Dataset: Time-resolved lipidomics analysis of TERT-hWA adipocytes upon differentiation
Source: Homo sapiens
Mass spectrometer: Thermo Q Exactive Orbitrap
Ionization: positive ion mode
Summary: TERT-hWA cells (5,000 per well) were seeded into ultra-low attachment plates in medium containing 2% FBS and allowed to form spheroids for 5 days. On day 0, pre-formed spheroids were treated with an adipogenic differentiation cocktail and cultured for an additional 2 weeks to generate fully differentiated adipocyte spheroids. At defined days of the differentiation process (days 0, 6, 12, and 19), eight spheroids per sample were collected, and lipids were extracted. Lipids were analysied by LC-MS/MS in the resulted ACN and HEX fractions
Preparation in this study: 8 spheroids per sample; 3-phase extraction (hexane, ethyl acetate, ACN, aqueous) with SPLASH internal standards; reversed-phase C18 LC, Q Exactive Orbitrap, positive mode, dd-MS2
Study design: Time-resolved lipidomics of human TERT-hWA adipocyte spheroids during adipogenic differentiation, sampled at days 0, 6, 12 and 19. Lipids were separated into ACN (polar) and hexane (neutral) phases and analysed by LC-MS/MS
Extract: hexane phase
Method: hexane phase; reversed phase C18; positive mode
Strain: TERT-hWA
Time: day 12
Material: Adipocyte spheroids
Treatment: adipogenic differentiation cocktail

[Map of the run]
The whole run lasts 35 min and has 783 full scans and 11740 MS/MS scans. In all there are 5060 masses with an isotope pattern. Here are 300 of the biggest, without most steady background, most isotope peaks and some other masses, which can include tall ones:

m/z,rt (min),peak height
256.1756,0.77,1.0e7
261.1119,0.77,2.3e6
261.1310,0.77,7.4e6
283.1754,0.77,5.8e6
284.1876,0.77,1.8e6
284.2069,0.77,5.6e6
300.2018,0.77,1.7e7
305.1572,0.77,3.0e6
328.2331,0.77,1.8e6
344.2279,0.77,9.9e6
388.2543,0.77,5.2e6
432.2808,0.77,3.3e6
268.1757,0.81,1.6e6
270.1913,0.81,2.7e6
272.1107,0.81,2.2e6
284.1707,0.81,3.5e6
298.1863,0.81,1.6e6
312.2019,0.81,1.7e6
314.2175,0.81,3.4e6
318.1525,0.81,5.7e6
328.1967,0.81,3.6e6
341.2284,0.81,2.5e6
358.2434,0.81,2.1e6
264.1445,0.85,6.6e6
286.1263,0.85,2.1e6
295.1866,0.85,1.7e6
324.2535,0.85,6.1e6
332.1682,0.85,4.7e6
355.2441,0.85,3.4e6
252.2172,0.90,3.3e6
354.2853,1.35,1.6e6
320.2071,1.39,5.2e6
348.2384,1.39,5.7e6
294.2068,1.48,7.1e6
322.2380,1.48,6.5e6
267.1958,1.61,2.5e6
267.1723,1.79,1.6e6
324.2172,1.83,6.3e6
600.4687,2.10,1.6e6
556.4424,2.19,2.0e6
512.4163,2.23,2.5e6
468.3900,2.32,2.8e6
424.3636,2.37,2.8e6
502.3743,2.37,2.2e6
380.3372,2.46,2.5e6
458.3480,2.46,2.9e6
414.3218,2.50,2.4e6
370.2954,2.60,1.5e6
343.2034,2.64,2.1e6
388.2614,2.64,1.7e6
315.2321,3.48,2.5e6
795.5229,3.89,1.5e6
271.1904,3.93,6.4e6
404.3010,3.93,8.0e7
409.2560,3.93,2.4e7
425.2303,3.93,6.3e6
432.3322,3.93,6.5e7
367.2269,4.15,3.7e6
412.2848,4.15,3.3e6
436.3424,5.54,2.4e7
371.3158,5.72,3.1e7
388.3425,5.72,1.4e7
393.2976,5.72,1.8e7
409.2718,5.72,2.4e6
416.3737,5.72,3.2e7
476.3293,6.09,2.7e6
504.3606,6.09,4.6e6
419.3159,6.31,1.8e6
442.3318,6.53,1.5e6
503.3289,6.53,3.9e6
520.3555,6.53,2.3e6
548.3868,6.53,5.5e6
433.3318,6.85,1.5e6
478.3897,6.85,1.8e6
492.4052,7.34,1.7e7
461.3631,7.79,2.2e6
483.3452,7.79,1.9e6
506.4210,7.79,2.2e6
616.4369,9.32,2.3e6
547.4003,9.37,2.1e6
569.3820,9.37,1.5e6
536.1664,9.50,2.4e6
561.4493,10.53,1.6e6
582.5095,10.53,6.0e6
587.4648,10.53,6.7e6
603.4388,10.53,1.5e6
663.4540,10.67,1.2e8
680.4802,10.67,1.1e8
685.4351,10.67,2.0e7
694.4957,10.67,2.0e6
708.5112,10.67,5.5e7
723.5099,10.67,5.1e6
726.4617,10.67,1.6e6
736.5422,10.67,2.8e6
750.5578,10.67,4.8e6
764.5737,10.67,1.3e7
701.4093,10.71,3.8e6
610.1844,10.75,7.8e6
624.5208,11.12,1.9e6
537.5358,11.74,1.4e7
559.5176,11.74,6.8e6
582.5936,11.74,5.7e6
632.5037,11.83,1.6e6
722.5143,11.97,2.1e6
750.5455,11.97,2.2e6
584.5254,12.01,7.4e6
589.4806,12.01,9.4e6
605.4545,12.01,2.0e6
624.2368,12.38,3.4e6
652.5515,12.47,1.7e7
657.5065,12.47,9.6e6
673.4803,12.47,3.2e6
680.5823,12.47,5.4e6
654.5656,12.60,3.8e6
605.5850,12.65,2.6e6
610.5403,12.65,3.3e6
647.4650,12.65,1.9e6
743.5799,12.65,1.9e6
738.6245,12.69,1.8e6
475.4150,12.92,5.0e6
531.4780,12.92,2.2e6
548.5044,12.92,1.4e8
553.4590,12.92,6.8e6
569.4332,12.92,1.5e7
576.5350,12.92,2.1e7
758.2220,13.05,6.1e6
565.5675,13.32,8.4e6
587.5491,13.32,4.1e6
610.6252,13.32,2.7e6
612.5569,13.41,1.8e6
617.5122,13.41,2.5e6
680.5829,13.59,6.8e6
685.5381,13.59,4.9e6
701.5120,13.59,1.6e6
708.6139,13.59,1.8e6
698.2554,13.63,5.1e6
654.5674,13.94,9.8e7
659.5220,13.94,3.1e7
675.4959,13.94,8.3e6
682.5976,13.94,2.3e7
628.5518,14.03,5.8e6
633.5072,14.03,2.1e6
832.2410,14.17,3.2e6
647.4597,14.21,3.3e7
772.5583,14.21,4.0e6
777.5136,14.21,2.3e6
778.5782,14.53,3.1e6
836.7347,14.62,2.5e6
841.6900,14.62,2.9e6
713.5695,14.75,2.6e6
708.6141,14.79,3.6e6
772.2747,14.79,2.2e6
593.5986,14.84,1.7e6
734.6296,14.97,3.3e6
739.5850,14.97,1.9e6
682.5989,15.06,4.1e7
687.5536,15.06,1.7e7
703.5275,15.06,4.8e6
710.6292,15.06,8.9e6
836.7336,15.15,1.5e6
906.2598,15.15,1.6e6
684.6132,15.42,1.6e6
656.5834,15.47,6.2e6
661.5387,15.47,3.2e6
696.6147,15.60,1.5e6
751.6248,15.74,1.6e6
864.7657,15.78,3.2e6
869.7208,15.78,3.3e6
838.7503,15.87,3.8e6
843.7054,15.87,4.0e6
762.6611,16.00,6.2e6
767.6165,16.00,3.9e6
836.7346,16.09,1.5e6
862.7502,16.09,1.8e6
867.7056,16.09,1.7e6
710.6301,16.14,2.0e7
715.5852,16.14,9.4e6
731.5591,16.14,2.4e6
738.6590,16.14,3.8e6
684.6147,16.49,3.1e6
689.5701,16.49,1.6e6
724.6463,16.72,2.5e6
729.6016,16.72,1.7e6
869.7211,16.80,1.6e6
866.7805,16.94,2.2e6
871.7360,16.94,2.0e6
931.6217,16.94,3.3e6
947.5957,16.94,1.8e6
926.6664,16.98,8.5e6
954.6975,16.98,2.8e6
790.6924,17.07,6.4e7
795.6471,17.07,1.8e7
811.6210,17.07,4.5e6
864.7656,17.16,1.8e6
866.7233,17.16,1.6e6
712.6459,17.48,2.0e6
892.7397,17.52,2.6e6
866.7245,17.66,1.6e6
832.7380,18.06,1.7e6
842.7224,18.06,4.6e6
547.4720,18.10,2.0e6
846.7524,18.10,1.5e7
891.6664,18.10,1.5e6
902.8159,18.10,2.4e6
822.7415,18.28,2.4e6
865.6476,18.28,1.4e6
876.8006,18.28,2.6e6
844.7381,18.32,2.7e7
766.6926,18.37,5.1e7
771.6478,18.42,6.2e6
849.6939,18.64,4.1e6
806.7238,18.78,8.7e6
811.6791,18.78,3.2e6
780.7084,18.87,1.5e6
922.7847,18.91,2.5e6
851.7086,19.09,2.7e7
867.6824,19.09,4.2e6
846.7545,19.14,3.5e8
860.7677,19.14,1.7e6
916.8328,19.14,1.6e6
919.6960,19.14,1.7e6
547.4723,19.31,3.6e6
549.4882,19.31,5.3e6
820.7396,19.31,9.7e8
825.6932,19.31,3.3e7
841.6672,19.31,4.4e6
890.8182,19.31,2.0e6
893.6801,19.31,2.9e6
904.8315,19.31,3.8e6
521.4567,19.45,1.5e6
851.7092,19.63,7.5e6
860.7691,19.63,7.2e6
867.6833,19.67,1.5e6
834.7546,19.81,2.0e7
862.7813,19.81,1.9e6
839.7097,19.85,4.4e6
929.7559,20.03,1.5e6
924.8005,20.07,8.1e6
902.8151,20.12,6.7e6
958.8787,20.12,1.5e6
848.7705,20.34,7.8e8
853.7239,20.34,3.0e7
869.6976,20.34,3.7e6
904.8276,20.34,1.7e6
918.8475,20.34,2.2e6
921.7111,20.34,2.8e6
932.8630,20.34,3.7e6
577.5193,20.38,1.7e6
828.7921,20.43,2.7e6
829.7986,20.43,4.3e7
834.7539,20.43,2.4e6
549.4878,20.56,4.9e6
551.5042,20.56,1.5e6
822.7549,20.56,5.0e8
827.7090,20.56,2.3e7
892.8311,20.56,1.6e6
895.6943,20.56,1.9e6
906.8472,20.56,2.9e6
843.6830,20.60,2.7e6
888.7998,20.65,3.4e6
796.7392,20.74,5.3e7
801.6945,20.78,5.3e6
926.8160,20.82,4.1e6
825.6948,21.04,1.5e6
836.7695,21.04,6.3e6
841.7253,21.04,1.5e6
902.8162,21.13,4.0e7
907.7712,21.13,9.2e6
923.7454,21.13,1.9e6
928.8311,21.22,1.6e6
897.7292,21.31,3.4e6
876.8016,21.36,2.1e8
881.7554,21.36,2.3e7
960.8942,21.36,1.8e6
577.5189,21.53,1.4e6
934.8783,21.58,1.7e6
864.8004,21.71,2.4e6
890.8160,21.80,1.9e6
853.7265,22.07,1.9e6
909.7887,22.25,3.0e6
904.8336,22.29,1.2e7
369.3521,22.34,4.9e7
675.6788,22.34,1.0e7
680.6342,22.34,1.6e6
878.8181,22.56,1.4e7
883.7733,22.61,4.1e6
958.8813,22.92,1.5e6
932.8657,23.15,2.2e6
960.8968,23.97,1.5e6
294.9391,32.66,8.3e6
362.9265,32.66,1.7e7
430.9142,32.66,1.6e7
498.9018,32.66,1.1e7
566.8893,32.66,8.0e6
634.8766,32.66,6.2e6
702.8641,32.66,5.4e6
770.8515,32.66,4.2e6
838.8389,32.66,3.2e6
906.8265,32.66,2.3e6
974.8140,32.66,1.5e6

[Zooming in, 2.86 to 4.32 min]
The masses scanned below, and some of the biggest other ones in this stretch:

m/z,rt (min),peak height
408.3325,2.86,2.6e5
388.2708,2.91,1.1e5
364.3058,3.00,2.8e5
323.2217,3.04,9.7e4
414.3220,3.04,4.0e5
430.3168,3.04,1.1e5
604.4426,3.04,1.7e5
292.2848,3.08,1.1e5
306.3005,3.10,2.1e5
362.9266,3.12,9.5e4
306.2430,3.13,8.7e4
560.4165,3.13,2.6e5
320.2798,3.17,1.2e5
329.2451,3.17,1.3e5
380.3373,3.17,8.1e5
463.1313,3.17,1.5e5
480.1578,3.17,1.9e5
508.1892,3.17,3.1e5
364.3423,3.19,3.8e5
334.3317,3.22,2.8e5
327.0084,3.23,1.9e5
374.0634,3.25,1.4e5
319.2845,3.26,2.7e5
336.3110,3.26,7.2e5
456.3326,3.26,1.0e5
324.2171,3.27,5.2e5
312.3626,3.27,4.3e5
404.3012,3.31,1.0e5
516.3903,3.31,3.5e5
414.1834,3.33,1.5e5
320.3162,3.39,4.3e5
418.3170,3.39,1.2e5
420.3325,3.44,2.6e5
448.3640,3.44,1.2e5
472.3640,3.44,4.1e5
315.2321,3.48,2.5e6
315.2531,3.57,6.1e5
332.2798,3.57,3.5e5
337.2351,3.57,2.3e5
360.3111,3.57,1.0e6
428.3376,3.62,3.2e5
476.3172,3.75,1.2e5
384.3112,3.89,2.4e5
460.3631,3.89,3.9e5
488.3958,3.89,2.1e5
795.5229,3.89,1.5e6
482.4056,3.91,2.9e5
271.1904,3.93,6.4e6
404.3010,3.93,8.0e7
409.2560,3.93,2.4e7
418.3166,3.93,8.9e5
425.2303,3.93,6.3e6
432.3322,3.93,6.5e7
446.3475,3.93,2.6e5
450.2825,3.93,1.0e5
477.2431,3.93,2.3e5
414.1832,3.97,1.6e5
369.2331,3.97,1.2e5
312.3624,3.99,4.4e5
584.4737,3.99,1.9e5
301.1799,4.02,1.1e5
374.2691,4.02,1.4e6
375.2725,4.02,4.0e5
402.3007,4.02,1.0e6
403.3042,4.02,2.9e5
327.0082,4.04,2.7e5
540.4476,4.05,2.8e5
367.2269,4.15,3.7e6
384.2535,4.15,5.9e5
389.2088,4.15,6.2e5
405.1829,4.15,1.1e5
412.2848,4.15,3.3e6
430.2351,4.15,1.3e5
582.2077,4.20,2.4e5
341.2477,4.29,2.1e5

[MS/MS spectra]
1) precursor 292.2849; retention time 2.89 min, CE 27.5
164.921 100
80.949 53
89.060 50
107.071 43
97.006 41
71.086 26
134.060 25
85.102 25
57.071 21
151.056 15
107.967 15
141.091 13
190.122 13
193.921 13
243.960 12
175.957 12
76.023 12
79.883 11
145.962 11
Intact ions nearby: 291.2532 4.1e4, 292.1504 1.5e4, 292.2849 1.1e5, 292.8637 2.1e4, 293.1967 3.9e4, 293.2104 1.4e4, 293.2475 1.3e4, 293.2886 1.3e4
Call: Likely formula C16H34O3 ([M+NH4]+, ion C16H38NO3+). Much of the strong signal is not assigned to this ion.

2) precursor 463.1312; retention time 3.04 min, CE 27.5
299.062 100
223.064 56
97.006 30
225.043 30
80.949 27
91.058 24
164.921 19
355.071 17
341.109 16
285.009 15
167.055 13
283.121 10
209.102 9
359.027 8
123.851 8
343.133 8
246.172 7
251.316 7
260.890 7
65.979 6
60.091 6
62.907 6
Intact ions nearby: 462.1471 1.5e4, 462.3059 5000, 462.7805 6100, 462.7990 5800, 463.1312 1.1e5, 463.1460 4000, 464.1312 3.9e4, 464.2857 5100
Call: Reads as siloxane background ion. Confidence 0.78.

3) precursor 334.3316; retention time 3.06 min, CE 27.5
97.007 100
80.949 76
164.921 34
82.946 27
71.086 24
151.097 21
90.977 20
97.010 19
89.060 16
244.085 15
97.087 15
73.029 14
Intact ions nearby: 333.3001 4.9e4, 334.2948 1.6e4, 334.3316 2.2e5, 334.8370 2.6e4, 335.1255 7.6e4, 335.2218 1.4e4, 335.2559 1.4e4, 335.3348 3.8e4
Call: By mass alone: 89.060 C4H9O2+, 73.029 C3H5O2+, 71.086 C5H11+. Commonly read as 89.060 (polyethylene glycol unit), though other structures fit. Formula: undetermined. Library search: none.

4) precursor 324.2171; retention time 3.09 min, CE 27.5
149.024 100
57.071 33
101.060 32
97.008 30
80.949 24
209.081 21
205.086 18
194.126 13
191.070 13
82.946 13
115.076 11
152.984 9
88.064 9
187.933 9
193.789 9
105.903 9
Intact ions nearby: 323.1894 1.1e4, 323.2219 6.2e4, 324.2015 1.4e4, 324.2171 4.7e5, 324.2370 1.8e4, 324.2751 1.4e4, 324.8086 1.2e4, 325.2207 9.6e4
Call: Composition C18H30NO4+; not identified further. Confidence 0.94. Likely class: Benzene and substituted derivatives. This scan alone may not settle the call.
Assigned peaks: 57.071: C4H9+ | 101.060: C5H9O2+ | 115.076: C6H11O2+ | 149.024: C8H5O3+ | 209.081: C11H13O4+
Candidates for C18H26O4 [M+NH4]+, with the chance of each: 2-O-heptyl 1-O-propyl benzene-1,2-dicarboxylate, CCCCCCCOC(=O)c1ccccc1C(=O)OCCC: 13% | CCCOC(=O)c1ccccc1C(=O)OC(C(C)C)C(C)C: 5% | 4-O-heptyl 1-O-propyl benzene-1,4-dicarboxylate, CCCCCCCOC(=O)c1ccc(C(=O)OCCC)cc1: 4% | none of these: 78%

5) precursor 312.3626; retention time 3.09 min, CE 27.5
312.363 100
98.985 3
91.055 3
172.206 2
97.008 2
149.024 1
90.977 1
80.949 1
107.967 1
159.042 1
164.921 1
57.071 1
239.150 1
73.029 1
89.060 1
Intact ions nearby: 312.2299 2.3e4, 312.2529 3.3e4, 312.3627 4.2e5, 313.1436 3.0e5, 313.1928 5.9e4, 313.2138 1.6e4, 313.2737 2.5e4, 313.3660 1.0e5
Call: By mass alone: 172.206 C11H26N+, 91.055 C7H7+, 89.060 C4H9O2+, 73.029 C3H5O2+, 57.071 C4H9+. Commonly read as 91.055 (benzyl or tropylium), 89.060 (polyethylene glycol unit), though other structures fit. Formula: undetermined. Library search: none.

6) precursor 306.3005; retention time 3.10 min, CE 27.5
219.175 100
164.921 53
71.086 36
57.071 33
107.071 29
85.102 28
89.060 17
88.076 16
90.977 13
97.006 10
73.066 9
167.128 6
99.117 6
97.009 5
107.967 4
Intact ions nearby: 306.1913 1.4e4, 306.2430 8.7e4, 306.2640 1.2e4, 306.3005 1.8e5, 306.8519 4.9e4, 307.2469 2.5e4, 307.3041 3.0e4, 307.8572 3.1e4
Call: Likely formula C17H36O3 ([M+NH4]+, ion C17H40NO3+).

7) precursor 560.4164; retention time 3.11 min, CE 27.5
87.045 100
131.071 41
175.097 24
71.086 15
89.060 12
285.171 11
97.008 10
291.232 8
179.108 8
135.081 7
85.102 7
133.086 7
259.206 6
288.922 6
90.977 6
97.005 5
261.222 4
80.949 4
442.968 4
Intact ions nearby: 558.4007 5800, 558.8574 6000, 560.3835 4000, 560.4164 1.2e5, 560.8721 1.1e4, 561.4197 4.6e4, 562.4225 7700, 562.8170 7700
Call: Tentative composition C30H58NO8+. Confidence 0.66.
Assigned peaks: 71.086: C5H11+ | 85.102: C6H13+ | 87.045: C4H7O2+ | 131.071: C6H11O3+ | 135.081: C9H11O+ | 175.097: C8H15O4+ | 179.108: C11H15O2+ | 259.206: C18H27O+ | 261.222: C18H29O+ | 285.171: C15H25O5+ | 291.232: C19H31O2+

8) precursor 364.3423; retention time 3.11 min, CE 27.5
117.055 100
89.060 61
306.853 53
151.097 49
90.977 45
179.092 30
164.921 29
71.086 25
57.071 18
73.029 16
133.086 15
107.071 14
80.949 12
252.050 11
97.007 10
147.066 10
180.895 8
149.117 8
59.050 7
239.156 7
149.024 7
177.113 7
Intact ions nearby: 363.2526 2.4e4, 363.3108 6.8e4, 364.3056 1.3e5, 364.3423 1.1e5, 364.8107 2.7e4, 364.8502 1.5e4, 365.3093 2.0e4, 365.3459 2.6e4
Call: Tentative composition C20H46NO4+. This scan alone may not settle the call. Confidence 0.72. The spectrum may be mixed.
Assigned peaks: 57.071: C4H9+ | 59.050: C3H7O+ | 71.086: C5H11+ | 73.029: C3H5O2+ | 107.071: C4H11O3+ | 117.055: C5H9O3+ | 149.117: C7H17O3+ | 151.097: C6H15O4+
Candidates for C20H42O4 [M+NH4]+, with the chance of each: 2-[2-(2-tetradecoxyethoxy)ethoxy]ethanol, CCCCCCCCCCCCCCOCCOCCOCCO: 28% | none of these: 72%

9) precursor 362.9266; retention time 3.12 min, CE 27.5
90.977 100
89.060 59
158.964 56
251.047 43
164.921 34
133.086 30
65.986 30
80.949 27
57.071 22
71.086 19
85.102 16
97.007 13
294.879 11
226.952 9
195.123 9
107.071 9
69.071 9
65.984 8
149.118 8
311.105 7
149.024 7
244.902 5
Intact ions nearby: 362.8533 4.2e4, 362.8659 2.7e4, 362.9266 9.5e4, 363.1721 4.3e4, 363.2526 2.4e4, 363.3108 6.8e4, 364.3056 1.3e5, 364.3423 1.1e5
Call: Reads as salt cluster ion. This scan alone may not settle the call. Confidence 0.92. The spectrum may be mixed.

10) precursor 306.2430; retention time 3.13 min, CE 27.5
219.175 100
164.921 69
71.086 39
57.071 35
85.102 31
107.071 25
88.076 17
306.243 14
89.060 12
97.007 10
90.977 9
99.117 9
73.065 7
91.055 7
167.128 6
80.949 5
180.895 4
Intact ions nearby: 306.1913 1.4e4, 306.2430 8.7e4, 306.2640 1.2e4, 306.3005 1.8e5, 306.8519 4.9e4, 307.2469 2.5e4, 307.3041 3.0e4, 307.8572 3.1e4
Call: Tentative composition C19H32NO2+. Confidence 0.83. The spectrum may be mixed.
Assigned peaks: 57.071: C4H9+ | 71.086: C5H11+ | 73.065: C4H9O+ | 85.102: C6H13+ | 88.076: C4H10NO+ | 91.055: C7H7+ | 99.117: C7H15+ | 219.175: C15H23O+ loss of C4H9NO | 306.243: C19H32NO2+ precursor

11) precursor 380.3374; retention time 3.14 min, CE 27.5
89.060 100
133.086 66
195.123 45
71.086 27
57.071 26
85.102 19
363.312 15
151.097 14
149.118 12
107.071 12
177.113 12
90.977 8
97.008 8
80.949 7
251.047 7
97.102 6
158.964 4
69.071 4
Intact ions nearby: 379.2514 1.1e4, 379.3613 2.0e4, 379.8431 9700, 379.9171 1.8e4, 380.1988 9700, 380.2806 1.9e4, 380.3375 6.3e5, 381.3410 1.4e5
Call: Likely 3,6,9,12-Tetraoxatetracosan-1-ol, CCCCCCCCCCCCOCCOCCOCCOCCO or a close isomer (C20H42O5, [M+NH4]+). Confidence 0.78.
Assigned peaks: 57.071: C4H9+ | 69.071: C5H9+ | 71.086: C5H11+ | 85.102: C6H13+ | 97.102: C7H13+ | 107.071: C4H11O3+ | 149.118: C7H17O3+ | 151.097: C6H15O4+ | 195.123: C8H19O5+ | 363.312: C20H43O5+ loss of NH3

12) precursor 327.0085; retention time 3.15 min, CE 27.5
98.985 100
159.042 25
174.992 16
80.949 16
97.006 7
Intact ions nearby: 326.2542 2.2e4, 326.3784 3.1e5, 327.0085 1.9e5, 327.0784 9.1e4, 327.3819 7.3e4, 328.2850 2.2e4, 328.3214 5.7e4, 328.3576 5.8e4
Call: Tentative composition C9H19Cl3O4P+. The spectrum may be mixed.

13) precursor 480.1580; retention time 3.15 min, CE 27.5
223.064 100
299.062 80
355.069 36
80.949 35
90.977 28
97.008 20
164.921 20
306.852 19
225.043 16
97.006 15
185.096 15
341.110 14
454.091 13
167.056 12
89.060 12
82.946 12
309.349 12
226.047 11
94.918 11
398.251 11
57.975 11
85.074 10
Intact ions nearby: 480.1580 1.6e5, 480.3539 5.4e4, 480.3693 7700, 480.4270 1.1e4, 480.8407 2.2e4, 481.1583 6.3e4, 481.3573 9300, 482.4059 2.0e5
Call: Reads as siloxane background ion. Confidence 0.95.

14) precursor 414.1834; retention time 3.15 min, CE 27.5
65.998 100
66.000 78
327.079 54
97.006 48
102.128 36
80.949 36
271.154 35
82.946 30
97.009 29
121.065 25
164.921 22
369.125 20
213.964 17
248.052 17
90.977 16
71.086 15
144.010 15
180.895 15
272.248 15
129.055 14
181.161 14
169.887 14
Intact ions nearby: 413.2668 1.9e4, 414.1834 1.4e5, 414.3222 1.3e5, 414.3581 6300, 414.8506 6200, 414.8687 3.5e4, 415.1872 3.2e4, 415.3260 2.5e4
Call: By mass alone: 121.065 C8H9O+, 102.128 C6H16N+, 71.086 C5H11+. Formula: undetermined. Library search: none.

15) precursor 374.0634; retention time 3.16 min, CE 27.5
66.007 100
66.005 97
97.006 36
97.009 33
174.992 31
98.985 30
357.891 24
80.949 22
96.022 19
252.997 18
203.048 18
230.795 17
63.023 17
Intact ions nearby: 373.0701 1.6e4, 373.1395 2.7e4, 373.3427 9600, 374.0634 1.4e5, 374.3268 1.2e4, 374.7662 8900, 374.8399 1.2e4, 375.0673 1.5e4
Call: Reads as inorganic or metal-containing ion. This scan alone may not settle the call. Confidence 0.78.

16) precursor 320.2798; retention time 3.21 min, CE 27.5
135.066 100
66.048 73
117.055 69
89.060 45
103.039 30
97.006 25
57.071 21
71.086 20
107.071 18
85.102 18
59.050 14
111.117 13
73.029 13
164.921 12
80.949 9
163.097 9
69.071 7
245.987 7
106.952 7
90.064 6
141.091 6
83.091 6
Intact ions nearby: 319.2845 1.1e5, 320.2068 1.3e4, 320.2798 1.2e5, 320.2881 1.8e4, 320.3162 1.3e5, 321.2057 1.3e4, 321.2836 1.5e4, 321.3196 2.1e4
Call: Likely formula C17H34O4 ([M+NH4]+, ion C17H38NO4+). Confidence 0.96.
Assigned peaks: 57.071: C4H9+ | 59.050: C3H7O+ | 69.071: C5H9+ | 71.086: C5H11+ | 73.029: C3H5O2+ | 85.102: C6H13+ | 103.039: C4H7O3+ | 107.071: C4H11O3+ | 111.117: C8H15+ | 117.055: C5H9O3+ | 135.066: C5H11O4+ | 141.091: C8H13O2+ | 163.097: C7H15O4+
Candidates for C17H34O4 [M+NH4]+, with the chance of each: dodecyl 2-(2-methoxyethoxy)acetate, CCCCCCCCCCCCOC(=O)COCCOC: 15% | none of these: 85%

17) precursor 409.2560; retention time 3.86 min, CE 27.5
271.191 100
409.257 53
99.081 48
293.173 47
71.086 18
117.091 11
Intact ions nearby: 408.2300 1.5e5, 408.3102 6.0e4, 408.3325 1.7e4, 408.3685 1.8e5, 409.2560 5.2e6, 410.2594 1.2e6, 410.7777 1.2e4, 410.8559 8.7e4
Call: [M+Na]+ of C21H38O6, probably Tricaproin (C6:0), CCCCCC(=O)OCC(COC(=O)CCCCC)OC(=O)CCCCC. Confidence 0.71. Likely class: Glycerolipids.
Assigned peaks: 71.086: C5H11+ | 99.081: C6H11O+ | 117.091: C6H13O2+ | 271.191: C15H27O4+ | 293.173: C15H26NaO4+ | 409.257: C21H38NaO6+ precursor
Candidates for C21H38O6 [M+Na]+, with the chance of each: Tricaproin (C6:0), CCCCCC(=O)OCC(COC(=O)CCCCC)OC(=O)CCCCC: 71% | 2,3-bis(2-methylpentanoyloxy)propyl 2-methylpentanoate, CCCC(C)C(=O)OCC(COC(=O)C(C)CCC)OC(=O)C(C)CCC: 4% | 2,3-bis(2-ethylbutanoyloxy)propyl 2-ethylbutanoate, CCC(CC)C(=O)OCC(COC(=O)C(CC)CC)OC(=O)C(CC)CC: 4% | none of these: 21%

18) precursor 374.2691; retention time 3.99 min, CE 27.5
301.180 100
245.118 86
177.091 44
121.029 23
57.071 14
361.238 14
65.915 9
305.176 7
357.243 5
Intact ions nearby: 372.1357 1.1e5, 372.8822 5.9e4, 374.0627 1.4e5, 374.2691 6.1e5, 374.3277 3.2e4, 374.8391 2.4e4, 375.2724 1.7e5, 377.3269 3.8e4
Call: Likely formula C23H32O3 ([M+NH4]+, ion C23H36NO3+). Confidence 0.71.
Assigned peaks: 57.071: C4H9+ | 121.029: C7H5O2+ | 177.091: C11H13O2+ | 245.118: C15H17O3+ | 301.180: C19H25O3+ loss of C4H11N | 357.243: C23H33O3+ loss of NH3

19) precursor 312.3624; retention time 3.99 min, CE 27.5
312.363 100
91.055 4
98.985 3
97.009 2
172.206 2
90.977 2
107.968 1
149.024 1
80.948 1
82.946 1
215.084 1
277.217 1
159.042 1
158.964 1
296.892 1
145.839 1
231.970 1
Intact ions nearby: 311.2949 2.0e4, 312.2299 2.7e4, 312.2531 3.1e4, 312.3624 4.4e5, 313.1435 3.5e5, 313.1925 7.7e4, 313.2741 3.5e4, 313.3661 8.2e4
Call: By mass alone: 172.206 C11H26N+, 91.055 C7H7+. Commonly read as 91.055 (benzyl or tropylium), though other structures fit. Formula: undetermined. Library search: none.

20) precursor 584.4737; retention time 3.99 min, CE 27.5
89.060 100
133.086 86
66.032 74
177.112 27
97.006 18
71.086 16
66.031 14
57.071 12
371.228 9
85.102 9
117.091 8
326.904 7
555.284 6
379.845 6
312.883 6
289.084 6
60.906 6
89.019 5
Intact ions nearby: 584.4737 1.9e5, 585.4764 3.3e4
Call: [M+NH4]+ of C30H62O9; a weak lead is CCCCCCCCCCCCCCOCCOCCOCCOCCOCCOCCOCCOCCO or something close to it. Confidence 0.52.
Assigned peaks: 57.071: C4H9+ | 71.086: C5H11+ | 85.102: C6H13+ | 89.060: C4H9O2+ | 117.091: C6H13O2+ | 133.086: C6H13O3+ | 177.112: C8H17O4+ | 371.228: C16H35O9+

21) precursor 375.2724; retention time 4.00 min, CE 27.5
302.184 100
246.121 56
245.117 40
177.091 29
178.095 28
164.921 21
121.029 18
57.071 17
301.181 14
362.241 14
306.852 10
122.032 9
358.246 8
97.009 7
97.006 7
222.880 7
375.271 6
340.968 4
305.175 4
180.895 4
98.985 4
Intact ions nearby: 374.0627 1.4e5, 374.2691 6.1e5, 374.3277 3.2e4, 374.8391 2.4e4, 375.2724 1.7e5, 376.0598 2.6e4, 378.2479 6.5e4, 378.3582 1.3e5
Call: Composition C23H36NO3+; not identified further. What was isolated is the M+1 isotope of that ion.

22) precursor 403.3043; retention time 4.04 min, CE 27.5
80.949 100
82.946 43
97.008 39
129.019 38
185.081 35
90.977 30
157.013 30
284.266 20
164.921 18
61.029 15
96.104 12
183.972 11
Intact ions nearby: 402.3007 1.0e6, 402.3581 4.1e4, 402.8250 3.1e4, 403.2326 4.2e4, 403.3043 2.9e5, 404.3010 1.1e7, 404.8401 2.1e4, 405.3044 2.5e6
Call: Tentative composition C25H40NO3+. What was isolated is the M+1 isotope of that ion.

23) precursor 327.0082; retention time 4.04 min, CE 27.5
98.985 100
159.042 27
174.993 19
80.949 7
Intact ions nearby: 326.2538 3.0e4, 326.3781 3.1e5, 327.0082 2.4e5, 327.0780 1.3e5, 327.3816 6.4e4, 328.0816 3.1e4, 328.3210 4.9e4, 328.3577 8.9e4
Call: Tentative composition C9H19Cl3O4P+.

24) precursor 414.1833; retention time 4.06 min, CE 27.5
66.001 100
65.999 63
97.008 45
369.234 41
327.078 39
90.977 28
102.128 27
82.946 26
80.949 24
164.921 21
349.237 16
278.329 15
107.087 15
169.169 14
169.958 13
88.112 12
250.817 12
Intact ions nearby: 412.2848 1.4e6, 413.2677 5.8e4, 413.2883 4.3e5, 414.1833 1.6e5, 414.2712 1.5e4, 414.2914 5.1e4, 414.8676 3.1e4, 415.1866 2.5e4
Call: By mass alone: 102.128 C6H16N+, 88.112 C5H14N+. Formula: undetermined. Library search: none.

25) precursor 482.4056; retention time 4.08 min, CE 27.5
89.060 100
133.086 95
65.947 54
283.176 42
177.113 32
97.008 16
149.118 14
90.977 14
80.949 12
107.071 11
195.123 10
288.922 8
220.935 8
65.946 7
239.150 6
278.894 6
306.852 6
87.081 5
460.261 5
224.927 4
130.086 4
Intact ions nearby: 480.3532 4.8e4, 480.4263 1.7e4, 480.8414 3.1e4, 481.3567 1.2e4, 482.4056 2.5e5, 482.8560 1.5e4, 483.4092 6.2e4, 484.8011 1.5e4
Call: Likely formula C25H52O7 ([M+NH4]+, ion C25H56NO7+). Confidence 0.87. Likely class: Organooxygen compounds.
Assigned peaks: 87.081: C5H11O+ | 107.071: C4H11O3+ | 149.118: C7H17O3+ | 195.123: C8H19O5+ | 239.150: C10H23O6+ | 283.176: C12H27O7+
Candidates for C25H52O7 [M+NH4]+, with the chance of each: CCCCCCCCCCCCCOCCOCCOCCOCCOCCOCCO: 27% | CCCCCCCCCCCC(C)OCCOCCOCCOCCOCCOCCO (in silico): 8% | none of these: 65%

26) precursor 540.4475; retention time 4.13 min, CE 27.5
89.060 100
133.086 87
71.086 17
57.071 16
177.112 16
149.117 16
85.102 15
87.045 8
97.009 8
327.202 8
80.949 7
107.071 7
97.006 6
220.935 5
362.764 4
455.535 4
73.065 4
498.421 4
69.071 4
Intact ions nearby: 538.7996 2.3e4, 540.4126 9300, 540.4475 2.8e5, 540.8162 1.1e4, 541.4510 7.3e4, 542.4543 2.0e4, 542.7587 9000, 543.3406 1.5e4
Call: [M+NH4]+ of C28H58O8; a weak lead is CCCCCCCCCCCCCCOCCOCCOCCOCCOCCOCCOCCO or something close to it. Confidence 0.51.
Assigned peaks: 57.071: C4H9+ | 69.071: C5H9+ | 71.086: C5H11+ | 73.065: C4H9O+ | 85.102: C6H13+ | 87.045: C4H7O2+ | 107.071: C4H11O3+ | 149.117: C7H17O3+ | 327.202: C14H31O8+

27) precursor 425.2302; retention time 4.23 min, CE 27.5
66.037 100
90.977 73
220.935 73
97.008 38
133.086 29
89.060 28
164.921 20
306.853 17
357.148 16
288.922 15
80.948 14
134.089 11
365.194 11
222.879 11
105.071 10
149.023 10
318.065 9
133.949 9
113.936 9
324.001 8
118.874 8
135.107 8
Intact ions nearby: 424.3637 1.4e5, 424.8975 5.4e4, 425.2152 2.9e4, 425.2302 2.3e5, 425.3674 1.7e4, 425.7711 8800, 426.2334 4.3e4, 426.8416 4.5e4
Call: This mass peaks at the same time as that of scan 17, and the two masses fit one molecule, C21H38O6, as [M+Na]+ there and [M+K]+ here. So this ion is probably C21H38KO6+.

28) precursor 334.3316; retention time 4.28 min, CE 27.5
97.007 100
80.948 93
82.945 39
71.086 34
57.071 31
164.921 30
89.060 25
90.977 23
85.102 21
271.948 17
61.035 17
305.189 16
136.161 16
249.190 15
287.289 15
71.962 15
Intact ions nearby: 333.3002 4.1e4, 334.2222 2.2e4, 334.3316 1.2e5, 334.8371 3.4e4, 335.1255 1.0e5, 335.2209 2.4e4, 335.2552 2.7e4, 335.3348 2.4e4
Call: Tentative composition C19H44NO3+. This scan alone may not settle the call. Much of the strong signal is not assigned to this ion.

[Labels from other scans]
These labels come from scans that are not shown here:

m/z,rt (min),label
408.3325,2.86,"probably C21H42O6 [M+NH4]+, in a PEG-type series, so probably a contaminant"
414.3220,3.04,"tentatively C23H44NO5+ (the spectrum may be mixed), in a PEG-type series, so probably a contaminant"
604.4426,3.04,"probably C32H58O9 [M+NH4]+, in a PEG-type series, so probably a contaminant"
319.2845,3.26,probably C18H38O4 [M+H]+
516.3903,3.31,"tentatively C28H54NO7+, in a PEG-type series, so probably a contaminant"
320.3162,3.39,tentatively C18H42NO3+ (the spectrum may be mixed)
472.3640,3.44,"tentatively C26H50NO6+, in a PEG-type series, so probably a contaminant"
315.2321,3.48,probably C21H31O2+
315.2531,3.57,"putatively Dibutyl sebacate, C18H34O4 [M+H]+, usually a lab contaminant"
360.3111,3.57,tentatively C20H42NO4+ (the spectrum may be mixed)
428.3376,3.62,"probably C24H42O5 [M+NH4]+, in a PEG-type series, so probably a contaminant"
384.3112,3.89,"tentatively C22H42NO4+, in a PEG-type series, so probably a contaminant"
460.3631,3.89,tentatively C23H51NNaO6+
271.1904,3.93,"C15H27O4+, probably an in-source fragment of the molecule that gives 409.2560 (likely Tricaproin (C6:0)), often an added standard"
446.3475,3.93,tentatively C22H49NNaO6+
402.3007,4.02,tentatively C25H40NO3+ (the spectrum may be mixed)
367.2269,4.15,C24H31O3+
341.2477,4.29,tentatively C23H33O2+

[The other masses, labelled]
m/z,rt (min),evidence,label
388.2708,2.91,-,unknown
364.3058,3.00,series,"probably a PEG-type polymer or detergent, one of a series 44.026 Da apart in neutral mass"
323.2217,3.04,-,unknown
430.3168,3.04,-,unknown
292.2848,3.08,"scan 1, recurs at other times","probably C16H34O3 [M+NH4]+ (the spectrum may be mixed) (perhaps background, or a peak's tail)"
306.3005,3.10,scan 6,probably C17H36O3 [M+NH4]+
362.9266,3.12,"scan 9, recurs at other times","probably a salt cluster ion (perhaps background, or a peak's tail)"
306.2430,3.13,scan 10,tentatively C19H32NO2+ (the spectrum may be mixed)
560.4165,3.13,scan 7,"tentatively C30H58NO8+, in a PEG-type series, so probably a contaminant"
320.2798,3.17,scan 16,probably C17H34O4 [M+NH4]+
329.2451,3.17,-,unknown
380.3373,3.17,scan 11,"likely 3,6,9,12-Tetraoxatetracosan-1-ol or an isomer, C20H42O5 [M+NH4]+, usually a lab contaminant"
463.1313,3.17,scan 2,probably a siloxane background ion
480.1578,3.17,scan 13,probably a siloxane background ion
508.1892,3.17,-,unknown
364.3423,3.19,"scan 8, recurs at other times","tentatively C20H46NO4+ (the spectrum may be mixed) (perhaps background, or a peak's tail)"
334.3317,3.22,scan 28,tentatively C19H44NO3+ (the spectrum may be mixed)
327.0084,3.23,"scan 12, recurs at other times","tentatively C9H19Cl3O4P+ (the spectrum may be mixed) (perhaps background, or a peak's tail)"
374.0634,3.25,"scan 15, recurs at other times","probably an inorganic or metal-containing ion (perhaps background, or a peak's tail)"
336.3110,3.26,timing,probably [M+NH4]+ of the molecule that gives 319.2845 (C18H38O4)
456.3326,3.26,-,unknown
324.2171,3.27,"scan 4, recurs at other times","probably C18H30NO4+ (perhaps background, or a peak's tail)"
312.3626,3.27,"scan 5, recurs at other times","unknown (perhaps background, or a peak's tail)"
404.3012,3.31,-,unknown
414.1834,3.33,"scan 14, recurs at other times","unknown (perhaps background, or a peak's tail)"
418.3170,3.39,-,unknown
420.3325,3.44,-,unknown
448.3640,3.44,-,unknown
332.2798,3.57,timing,"probably [M+NH4]+ of the molecule that gives 315.2531 (putatively Dibutyl sebacate), usually a lab contaminant"
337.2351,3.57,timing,"probably [M+Na]+ of the molecule that gives 315.2531 (putatively Dibutyl sebacate), usually a lab contaminant"
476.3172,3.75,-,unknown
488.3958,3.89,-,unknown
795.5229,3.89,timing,"probably [2M+Na]+ of the molecule that gives 409.2560 (likely Tricaproin (C6:0)), often an added standard"
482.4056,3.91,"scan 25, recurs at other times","probably C25H52O7 [M+NH4]+ (perhaps background, or a peak's tail)"
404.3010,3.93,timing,"probably [M+NH4]+ of the molecule that gives 409.2560 (likely Tricaproin (C6:0)), often an added standard"
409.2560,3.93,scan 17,"likely Tricaproin (C6:0), C21H38O6 [M+Na]+, often an added standard"
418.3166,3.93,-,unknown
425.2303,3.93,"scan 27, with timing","probably [M+K]+ of the molecule that gives 409.2560 (likely Tricaproin (C6:0)), often an added standard"
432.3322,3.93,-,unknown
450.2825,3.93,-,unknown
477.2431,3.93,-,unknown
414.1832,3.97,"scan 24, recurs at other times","unknown (perhaps background, or a peak's tail)"
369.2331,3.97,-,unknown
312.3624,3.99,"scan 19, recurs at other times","unknown (perhaps background, or a peak's tail)"
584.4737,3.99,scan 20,"tentatively CCCCCCCCCCCCCCOCCOCCOCCOCCOCCOCCOCCOCCO or an isomer, C30H62O9 [M+NH4]+, usually a lab contaminant"
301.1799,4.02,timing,probably an in-source fragment of the molecule that gives 374.2691 (C23H32O3)
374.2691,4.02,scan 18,probably C23H32O3 [M+NH4]+
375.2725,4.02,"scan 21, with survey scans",probably an isotope peak of 374.2691
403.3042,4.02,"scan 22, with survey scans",probably an isotope peak of 402.3007
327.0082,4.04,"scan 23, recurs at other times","tentatively C9H19Cl3O4P+ (perhaps background, or a peak's tail)"
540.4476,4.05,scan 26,"tentatively CCCCCCCCCCCCCCOCCOCCOCCOCCOCCOCCOCCO or an isomer, C28H58O8 [M+NH4]+, usually a lab contaminant"
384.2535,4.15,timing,probably [M+NH4]+ of the molecule that gives 367.2269 (C24H30O3)
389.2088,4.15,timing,probably [M+Na]+ of the molecule that gives 367.2269 (C24H30O3)
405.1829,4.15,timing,probably [M+K]+ of the molecule that gives 367.2269 (C24H30O3)
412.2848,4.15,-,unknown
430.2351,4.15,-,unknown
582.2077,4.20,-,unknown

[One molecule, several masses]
- At 3.26 min, 2 masses probably come from one molecule, C18H38O4: 319.2845 [M+H]+ and 336.3110 [M+NH4]+.
- At 3.57 min, 3 masses probably come from one molecule, putatively Dibutyl sebacate (C18H34O4), usually a lab contaminant: 315.2531 [M+H]+, 337.2351 [M+Na]+ and 332.2798 [M+NH4]+.
- At 3.93 min, 5 masses probably come from one molecule, likely Tricaproin (C6:0) (C21H38O6), often an added standard: 409.2560 [M+Na]+, 404.3010 [M+NH4]+, 425.2303 [M+K]+, 795.5229 [2M+Na]+ and 271.1904 fragment.
- At 4.02 min, 2 masses probably come from one molecule, C23H32O3: 374.2691 [M+NH4]+ and 301.1799 fragment.
- At 4.15 min, 4 masses probably come from one molecule, C24H30O3: 367.2269 [M+H]+, 389.2088 [M+Na]+, 384.2535 [M+NH4]+ and 405.1829 [M+K]+.